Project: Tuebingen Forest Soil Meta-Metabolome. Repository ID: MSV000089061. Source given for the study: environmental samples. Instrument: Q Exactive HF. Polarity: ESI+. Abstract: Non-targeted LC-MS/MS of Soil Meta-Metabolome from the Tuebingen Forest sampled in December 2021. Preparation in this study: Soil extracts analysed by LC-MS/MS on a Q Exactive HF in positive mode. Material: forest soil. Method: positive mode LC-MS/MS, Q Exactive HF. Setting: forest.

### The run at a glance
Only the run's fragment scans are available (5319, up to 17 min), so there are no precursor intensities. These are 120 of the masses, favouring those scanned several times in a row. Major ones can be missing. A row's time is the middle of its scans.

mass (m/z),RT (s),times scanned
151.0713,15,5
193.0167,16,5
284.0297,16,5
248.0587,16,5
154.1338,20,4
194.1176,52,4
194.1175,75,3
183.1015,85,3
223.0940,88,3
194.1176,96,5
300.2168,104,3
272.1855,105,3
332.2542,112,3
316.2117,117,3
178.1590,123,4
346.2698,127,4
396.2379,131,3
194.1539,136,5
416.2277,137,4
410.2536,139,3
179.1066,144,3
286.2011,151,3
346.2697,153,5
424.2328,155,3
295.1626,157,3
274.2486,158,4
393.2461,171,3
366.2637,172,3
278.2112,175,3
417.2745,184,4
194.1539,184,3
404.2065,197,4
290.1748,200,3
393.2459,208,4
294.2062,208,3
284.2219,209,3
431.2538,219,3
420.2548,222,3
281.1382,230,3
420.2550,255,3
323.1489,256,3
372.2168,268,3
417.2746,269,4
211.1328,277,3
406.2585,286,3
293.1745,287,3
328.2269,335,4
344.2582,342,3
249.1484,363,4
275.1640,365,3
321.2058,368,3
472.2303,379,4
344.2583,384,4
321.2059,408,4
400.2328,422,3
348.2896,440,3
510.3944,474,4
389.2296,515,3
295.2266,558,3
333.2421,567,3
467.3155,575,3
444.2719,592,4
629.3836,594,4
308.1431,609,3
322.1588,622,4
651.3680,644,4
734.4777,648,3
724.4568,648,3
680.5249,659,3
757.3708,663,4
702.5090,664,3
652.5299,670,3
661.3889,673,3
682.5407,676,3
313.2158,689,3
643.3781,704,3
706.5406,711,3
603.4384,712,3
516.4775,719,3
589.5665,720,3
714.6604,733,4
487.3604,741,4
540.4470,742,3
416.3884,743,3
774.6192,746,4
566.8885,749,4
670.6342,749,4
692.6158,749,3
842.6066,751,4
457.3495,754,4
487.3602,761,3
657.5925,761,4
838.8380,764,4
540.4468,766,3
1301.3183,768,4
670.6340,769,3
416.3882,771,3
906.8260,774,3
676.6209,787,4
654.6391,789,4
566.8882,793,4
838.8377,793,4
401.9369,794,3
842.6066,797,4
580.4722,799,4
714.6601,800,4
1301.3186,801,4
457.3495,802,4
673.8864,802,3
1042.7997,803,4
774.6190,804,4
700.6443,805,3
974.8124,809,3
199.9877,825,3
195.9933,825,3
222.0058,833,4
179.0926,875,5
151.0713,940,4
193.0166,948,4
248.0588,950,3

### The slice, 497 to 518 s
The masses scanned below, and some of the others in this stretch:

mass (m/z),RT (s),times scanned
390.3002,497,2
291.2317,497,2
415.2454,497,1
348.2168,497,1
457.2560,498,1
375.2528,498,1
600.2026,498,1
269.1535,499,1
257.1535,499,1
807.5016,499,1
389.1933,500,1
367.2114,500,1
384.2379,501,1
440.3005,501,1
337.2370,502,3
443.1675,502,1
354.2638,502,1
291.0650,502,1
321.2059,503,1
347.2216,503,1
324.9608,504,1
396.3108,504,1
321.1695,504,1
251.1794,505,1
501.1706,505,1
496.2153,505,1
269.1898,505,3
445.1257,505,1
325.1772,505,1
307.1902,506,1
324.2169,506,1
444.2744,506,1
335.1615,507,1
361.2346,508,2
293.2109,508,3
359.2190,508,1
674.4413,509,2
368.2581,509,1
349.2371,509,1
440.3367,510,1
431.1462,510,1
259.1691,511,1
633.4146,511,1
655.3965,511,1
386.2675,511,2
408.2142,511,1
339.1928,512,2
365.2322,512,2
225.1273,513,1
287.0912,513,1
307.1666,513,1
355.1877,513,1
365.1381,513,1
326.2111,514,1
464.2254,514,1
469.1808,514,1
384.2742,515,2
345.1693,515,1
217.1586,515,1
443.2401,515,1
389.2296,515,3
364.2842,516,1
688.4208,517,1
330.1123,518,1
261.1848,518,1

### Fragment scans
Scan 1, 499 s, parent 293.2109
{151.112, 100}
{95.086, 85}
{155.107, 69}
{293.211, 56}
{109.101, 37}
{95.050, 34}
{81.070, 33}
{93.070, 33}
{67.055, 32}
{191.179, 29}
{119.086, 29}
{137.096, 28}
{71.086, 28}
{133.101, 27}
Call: Composition C18H29O3+; not identified further.
Peaks: 67.055 C5H7+ | 71.086 C5H11+ | 81.070 C6H9+ | 93.070 C7H9+ | 95.050 C6H7O+ (loss of C12H22O2) | 95.086 C7H11+ (loss of C11H18O3) | 109.101 C8H13+ (loss of C10H16O3) | 119.086 C9H11+ (loss of C9H18O3) | 137.096 C9H13O+ (loss of C9H16O2) | 151.112 C10H15O+ (loss of C8H14O2) | 155.107 C9H15O2+ (loss of C9H14O) | 191.179 C14H23+ (loss of C4H6O3) | 293.211 precursor

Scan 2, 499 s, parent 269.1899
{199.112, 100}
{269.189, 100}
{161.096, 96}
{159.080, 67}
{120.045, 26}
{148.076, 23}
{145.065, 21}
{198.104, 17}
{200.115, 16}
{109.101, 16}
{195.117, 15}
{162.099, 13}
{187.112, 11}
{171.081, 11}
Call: Composition C19H25O+; not identified further.
Peaks: 109.101 C8H13+ (loss of C11H12O) | 145.065 C10H9O+ (loss of C9H16) | 159.080 C11H11O+ (loss of C8H14) | 161.096 C11H13O+ (loss of C8H12) | 171.081 C12H11O+ (loss of C7H14) | 187.112 C13H15O+ (loss of C6H10) | 195.117 C15H15+ (loss of C4H10O) | 198.104 C14H14O+• | 199.112 C14H15O+ (loss of C5H10) | 269.189 precursor

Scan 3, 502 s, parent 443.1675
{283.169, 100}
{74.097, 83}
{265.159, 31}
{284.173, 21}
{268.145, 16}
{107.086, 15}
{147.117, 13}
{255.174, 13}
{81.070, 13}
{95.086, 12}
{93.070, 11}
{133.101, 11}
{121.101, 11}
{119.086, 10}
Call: Best ion formula, uncertain: C22H28NaO8+.
Peaks: 81.070 C6H9+ | 93.070 C7H9+ | 95.086 C7H11+ | 107.086 C8H11+ | 119.086 C9H11+ | 255.174 C18H23O+ (loss of C4H5NaO7) | 265.159 C19H21O+ (loss of C3H7NaO7) | 283.169 C19H23O2+ (loss of C3H5NaO6)

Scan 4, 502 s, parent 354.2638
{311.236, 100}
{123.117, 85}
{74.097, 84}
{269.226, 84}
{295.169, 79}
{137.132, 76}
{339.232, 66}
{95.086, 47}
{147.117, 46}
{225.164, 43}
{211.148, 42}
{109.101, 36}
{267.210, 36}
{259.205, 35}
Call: Best ion formula, uncertain: C20H36NO4+.
Peaks: 95.086 C7H11+ | 109.101 C8H13+ | 137.132 C10H17+ | 225.164 C17H21+ | 259.205 C18H27O+

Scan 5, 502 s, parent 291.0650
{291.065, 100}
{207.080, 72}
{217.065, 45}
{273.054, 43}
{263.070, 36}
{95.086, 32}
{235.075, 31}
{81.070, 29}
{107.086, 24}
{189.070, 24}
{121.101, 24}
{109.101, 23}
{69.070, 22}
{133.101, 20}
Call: Best ion formula, uncertain: C18H11O4+.

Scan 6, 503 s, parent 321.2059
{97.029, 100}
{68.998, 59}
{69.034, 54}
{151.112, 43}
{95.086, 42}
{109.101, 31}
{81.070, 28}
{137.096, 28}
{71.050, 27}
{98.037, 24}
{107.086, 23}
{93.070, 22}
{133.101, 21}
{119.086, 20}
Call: Composition C19H29O4+; not identified further.
Peaks: 68.998 C3HO2+ | 69.034 C4H5O+ | 71.050 C4H7O+ | 81.070 C6H9+ | 93.070 C7H9+ | 95.086 C7H11+ | 97.029 C5H5O2+ | 107.086 C8H11+ | 109.101 C8H13+ | 119.086 C9H11+ | 137.096 C9H13O+ (loss of C10H16O3) | 151.112 C10H15O+ (loss of C9H14O3)

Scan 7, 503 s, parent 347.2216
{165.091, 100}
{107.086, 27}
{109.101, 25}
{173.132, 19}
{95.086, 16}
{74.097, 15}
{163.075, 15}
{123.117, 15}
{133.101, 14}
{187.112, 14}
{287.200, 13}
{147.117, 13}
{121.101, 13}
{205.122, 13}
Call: C21H31O4+; most likely C21H30O4 as [M+H]+. No structure assigned.
Peaks: 95.086 C7H11+ | 107.086 C8H11+ | 109.101 C8H13+ | 163.075 C10H11O2+ (loss of C11H20O2) | 165.091 C10H13O2+ (loss of C11H18O2) | 187.112 C13H15O+ (loss of C8H16O3) | 205.122 C13H17O2+ (loss of C8H14O2)

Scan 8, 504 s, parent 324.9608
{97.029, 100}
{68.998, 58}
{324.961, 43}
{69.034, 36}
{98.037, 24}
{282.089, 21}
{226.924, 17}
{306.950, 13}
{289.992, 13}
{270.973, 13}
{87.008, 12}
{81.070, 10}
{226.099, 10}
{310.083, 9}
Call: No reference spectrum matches. Formula: undetermined. Precursor loses H2O to 306.950. Low-mass fragments fit 97.029 C5H5O2+, 87.008 C3H3O3+, 81.070 C6H9+.

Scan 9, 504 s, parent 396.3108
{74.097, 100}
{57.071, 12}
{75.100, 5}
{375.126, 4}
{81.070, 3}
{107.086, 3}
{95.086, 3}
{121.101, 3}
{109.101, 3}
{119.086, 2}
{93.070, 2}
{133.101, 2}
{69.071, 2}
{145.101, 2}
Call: Composition C23H42NO4+; not identified further.
Peaks: 57.071 C4H9+

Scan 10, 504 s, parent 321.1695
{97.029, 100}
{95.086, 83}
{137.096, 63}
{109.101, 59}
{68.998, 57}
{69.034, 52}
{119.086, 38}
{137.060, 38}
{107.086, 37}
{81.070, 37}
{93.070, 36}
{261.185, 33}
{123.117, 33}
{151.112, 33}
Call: C18H25O5+; most likely C18H24O5 as [M+H]+. No structure assigned.
Peaks: 68.998 C3HO2+ | 69.034 C4H5O+ | 81.070 C6H9+ | 93.070 C7H9+ | 95.086 C7H11+ | 97.029 C5H5O2+ | 107.086 C8H11+ | 109.101 C8H13+ | 119.086 C9H11+ | 137.060 C8H9O2+ (loss of C10H16O3) | 137.096 C9H13O+ (loss of C9H12O4) | 151.112 C10H15O+ (loss of C8H10O4)

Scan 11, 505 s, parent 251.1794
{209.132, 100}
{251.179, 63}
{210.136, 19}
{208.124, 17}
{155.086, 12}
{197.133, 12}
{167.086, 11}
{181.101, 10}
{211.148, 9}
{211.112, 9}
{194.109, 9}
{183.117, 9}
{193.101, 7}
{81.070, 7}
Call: Composition C19H23+; not identified further.
Peaks: 81.070 C6H9+ (loss of C13H14) | 155.086 C12H11+ (loss of C7H12) | 167.086 C13H11+ (loss of C6H12) | 181.101 C14H13+ (loss of C5H10) | 183.117 C14H15+ (loss of C5H8) | 193.101 C15H13+ (loss of C4H10) | 197.133 C15H17+ (loss of C4H6) | 208.124 C16H16+• | 209.132 C16H17+ (loss of C3H6) | 211.148 C16H19+ (loss of C3H4) | 251.179 precursor

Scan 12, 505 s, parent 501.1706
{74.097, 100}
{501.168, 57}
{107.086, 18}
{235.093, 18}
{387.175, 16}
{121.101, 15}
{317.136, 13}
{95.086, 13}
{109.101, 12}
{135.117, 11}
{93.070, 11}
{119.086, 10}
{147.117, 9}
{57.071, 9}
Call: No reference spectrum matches. Formula: undetermined. Low-mass fragments fit 119.086 C9H11+, 109.101 C8H13+, 107.086 C8H11+, 95.086 C7H11+, 93.070 C7H9+, 74.097 C4H12N+.

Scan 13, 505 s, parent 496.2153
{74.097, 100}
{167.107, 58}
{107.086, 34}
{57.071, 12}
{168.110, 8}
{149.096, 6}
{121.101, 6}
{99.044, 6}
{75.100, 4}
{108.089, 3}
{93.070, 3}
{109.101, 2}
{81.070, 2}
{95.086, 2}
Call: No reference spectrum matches. Candidate ion formulas, none certain: C28H34NO5S+, score 0.28; C22H35NNaO10+, score 0.13. Low-mass fragments fit 107.086 C8H11+, 99.044 C5H7O2+, 74.097 C4H12N+.

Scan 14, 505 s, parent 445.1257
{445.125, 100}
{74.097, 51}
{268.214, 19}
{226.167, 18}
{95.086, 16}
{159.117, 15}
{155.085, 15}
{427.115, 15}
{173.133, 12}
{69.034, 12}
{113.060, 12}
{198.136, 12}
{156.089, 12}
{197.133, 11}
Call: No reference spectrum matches. Formula: undetermined. Low-mass fragments fit 155.085 C12H11+, 113.060 C6H9O2+, 95.086 C7H11+.

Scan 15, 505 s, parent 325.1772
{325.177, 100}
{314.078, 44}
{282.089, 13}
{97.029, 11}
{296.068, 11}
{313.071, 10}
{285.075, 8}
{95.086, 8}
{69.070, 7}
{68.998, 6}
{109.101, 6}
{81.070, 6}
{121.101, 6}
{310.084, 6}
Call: Composition C19H26NaO3+; not identified further. This ion alone may not settle the call.

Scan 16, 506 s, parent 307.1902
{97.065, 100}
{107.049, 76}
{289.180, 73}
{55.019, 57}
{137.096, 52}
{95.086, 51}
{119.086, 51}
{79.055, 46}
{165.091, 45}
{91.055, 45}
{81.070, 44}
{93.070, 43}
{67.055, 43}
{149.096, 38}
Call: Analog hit: FA 18:3;O2 | [M+H-H2O]+ | delta +13.9793 | +O -H2. That gives C18H27O4+. Likely change: CH2 oxidized to a carbonyl. Treat the relationship as a lead only.
Peaks: 55.019 C3H3O+ | 67.055 C5H7+ | 79.055 C6H7+ | 81.070 C6H9+ | 91.055 C7H7+ | 93.070 C7H9+ | 95.086 C7H11+ | 97.065 C6H9O+ | 107.049 C7H7O+ | 119.086 C9H11+ (loss of C9H16O4) | 137.096 C9H13O+ (loss of C9H14O3) | 165.091 C10H13O2+ (loss of C8H14O2) | 289.180 C18H25O3+ (loss of H2O)

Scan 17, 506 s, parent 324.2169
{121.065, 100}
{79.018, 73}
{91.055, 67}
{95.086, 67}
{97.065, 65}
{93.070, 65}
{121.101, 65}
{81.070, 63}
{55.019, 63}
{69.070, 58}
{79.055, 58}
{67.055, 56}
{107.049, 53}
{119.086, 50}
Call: Composition C18H30NO4+; not identified further.
Peaks: 55.019 C3H3O+ | 67.055 C5H7+ | 69.070 C5H9+ | 79.018 C5H3O+ | 79.055 C6H7+ | 81.070 C6H9+ | 91.055 C7H7+ | 93.070 C7H9+ | 95.086 C7H11+ | 97.065 C6H9O+ | 107.049 C7H7O+ | 119.086 C9H11+ | 121.065 C8H9O+

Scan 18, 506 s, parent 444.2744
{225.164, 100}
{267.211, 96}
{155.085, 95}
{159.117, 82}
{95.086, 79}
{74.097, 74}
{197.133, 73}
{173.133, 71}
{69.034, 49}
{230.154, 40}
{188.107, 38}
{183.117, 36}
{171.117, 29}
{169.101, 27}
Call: Composition C26H38NO5+; not identified further.
Peaks: 69.034 C4H5O+ | 74.097 C4H12N+ | 95.086 C7H11+ | 155.085 C12H11+ | 169.101 C13H13+ | 171.117 C13H15+ | 183.117 C14H15+ | 188.107 C12H14NO+ | 197.133 C15H17+ | 225.164 C17H21+ | 230.154 C15H20NO+ | 267.211 C20H27+ (loss of C6H11NO5)

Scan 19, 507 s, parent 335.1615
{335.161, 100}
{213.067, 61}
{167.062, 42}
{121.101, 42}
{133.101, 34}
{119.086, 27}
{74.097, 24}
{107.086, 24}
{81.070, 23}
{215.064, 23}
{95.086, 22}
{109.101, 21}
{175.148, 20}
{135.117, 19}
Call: C20H24NaO3+; most likely C20H24O3 as [M+Na]+. No structure assigned. This ion alone may not settle the call.
Peaks: 81.070 C6H9+ | 95.086 C7H11+ | 107.086 C8H11+ | 109.101 C8H13+ | 119.086 C9H11+ | 175.148 C13H19+ (loss of C7H5NaO3) | 335.161 precursor

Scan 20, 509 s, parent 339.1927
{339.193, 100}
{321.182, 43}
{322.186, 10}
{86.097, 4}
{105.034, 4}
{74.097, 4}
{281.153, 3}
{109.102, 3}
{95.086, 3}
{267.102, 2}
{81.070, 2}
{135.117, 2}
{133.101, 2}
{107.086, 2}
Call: C20H28NaO3+; most likely C20H28O3 as [M+Na]+. No structure assigned.
Peaks: 81.070 C6H9+ | 95.086 C7H11+ | 105.034 C7H5O+ | 107.086 C8H11+ | 109.102 C8H13+ | 321.182 C20H26NaO2+ (loss of H2O) | 339.193 precursor
Candidates for C20H28O3 [M+Na]+, with the chance of each: 0.18 CC(C)(O)c1ccc2c(c1)CCC1C(C)(C(=O)O)CCCC21C | 0.06 CC1CCC2CC3=C(C(=O)O)C(C=O)CC31C2(C)C1CCCC1 | 0.04 CC(C)c1ccc2c(c1)C(O)CC1C(C)(C(=O)O)CCCC21C | 0.72 none of these

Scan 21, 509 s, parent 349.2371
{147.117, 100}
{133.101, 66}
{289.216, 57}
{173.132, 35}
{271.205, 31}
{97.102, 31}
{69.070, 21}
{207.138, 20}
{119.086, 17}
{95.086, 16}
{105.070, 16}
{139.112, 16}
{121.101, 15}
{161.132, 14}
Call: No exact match. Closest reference: 5-(4-acetyloxy-3-hydroxy-2,5,5,8a-tetramethyl-3,4,4a,6,7,8-hexahydronaphthalen-1-yl)-3-methylpentanoic acid, CC(=O)OC1C(O)C(C)=C(CCC(C)CC(=O)O)C2(C)CCCC(C)(C)C12 ([M+H-H2O]+ 363.2530), shifted by -14.0157 (-CH2). That gives C21H33O4+. The link is tentative.
Peaks: 69.070 C5H9+ | 95.086 C7H11+ | 97.102 C7H13+ | 105.070 C8H9+ | 119.086 C9H11+ | 139.112 C9H15O+ | 161.132 C12H17+ (loss of C9H16O4) | 271.205 C19H27O+ (loss of C2H6O3) | 289.216 C19H29O2+ (loss of C2H4O2)

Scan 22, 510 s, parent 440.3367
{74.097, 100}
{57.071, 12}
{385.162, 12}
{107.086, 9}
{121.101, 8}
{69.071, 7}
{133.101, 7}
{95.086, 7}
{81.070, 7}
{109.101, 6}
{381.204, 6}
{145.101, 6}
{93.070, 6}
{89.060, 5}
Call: Composition C25H46NO5+; not identified further.
Peaks: 57.071 C4H9+ | 69.071 C5H9+ | 81.070 C6H9+ | 93.070 C7H9+ | 95.086 C7H11+ | 107.086 C8H11+ | 109.101 C8H13+

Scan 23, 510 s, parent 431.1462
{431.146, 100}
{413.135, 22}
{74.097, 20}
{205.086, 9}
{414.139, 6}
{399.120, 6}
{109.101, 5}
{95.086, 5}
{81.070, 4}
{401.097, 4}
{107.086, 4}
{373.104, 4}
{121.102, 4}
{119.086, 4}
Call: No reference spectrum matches. Formula: undetermined. Low-mass fragments fit 119.086 C9H11+, 109.101 C8H13+, 107.086 C8H11+, 95.086 C7H11+, 81.070 C6H9+, 74.097 C4H12N+.

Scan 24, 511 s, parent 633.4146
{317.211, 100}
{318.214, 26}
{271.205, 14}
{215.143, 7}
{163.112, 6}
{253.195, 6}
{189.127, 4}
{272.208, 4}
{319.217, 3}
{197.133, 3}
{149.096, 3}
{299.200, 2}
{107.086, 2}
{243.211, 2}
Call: Comes out with scan 20, and together they fit one molecule, C20H28O3, as [M+Na]+ there and [2M+H]+ here. The ion is then C40H57O6+.
Peaks: 163.112 C11H15O+ | 189.127 C13H17O+ | 215.143 C15H19O+ | 253.195 C19H25+ | 271.205 C19H27O+ | 317.211 C20H29O3+

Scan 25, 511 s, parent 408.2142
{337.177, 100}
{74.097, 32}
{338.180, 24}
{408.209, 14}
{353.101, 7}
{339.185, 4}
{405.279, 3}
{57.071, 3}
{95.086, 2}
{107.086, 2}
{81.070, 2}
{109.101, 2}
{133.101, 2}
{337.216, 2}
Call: Best ion formula, uncertain: C23H31NNaO4+. This ion alone may not settle the call.
Peaks: 74.097 C4H12N+ | 337.177 C20H26NaO3+ (loss of C3H5NO)

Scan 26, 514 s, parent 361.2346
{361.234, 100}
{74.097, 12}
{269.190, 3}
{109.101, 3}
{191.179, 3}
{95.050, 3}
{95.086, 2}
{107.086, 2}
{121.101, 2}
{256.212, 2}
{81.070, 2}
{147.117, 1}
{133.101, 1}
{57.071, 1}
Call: C20H34NaO4+; most likely C20H34O4 as [M+Na]+. No structure assigned.
Peaks: 57.071 C4H9+ | 81.070 C6H9+ | 95.050 C6H7O+ | 95.086 C7H11+ | 107.086 C8H11+ | 109.101 C8H13+ | 191.179 C14H23+ (loss of C6H11NaO4) | 269.190 C19H25O+ | 361.234 precursor

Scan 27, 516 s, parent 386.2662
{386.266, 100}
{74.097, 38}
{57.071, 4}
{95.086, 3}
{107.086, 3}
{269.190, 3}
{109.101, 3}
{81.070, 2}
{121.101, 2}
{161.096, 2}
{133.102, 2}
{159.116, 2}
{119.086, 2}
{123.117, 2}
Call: Composition C22H37NNaO3+; not identified further. This ion alone may not settle the call.
Peaks: 57.071 C4H9+ | 74.097 C4H12N+ | 81.070 C6H9+ | 95.086 C7H11+ | 107.086 C8H11+ | 109.101 C8H13+ | 119.086 C9H11+ | 161.096 C11H13O+ | 269.190 C19H25O+ | 386.266 precursor

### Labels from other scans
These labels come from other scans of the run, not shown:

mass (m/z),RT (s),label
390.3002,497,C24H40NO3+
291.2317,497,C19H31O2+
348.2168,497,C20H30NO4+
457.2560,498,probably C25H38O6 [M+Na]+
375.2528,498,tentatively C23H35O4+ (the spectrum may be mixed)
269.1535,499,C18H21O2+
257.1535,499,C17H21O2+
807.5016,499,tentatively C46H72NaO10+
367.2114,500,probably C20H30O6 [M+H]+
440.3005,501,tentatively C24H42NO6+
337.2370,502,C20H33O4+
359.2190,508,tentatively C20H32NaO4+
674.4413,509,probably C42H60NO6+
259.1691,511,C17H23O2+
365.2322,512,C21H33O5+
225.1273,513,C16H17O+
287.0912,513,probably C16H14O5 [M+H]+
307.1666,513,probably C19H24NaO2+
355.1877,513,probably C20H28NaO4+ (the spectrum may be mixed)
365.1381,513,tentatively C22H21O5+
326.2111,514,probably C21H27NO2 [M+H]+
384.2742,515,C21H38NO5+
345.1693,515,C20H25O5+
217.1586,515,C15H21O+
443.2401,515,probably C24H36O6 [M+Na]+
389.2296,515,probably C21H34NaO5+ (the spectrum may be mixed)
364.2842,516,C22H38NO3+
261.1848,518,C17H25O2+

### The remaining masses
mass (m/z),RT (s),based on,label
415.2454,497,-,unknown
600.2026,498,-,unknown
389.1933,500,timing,probably [M+Na]+ of the molecule that gives 367.2114 (C20H30O6)
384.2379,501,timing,probably [M+NH4]+ of the molecule that gives 367.2114 (C20H30O6)
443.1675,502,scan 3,tentatively C22H28NaO8+
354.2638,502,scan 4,tentatively C20H36NO4+
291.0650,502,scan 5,tentatively C18H11O4+
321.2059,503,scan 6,C19H29O4+
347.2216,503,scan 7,probably C21H30O4 [M+H]+
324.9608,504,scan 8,unknown
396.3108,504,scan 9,C23H42NO4+
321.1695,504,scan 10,probably C18H24O5 [M+H]+
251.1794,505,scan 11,C19H23+
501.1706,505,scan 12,unknown
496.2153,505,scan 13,unknown
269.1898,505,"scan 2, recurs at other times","C19H25O+ (perhaps background, or a peak's tail)"
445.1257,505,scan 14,unknown
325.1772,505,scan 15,probably C19H26NaO3+
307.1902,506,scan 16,C18H27O4+
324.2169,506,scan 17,C18H30NO4+
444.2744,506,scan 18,C26H38NO5+
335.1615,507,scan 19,probably C20H24O3 [M+Na]+
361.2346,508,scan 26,probably C20H34O4 [M+Na]+
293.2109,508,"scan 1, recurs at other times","C18H29O3+ (perhaps background, or a peak's tail)"
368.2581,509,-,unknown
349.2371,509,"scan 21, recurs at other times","C21H33O4+ (perhaps background, or a peak's tail)"
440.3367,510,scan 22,C25H46NO5+
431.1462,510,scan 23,unknown
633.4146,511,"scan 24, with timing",probably [2M+H]+ of the molecule that gives 339.1928 (C20H28O3)
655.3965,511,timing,probably [2M+Na]+ of the molecule that gives 339.1928 (C20H28O3)
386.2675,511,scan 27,probably C22H37NNaO3+
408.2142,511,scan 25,tentatively C23H31NNaO4+
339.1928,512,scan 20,probably C20H28O3 [M+Na]+
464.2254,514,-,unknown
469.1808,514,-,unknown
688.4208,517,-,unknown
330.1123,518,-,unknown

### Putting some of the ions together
- At 500 s, 3 masses probably come from one molecule, C20H30O6: 367.2114 [M+H]+, 389.1933 [M+Na]+ and 384.2379 [M+NH4]+.
- At 512 s, 3 masses probably come from one molecule, C20H28O3: 339.1928 [M+Na]+, 633.4146 [2M+H]+ and 655.3965 [2M+Na]+.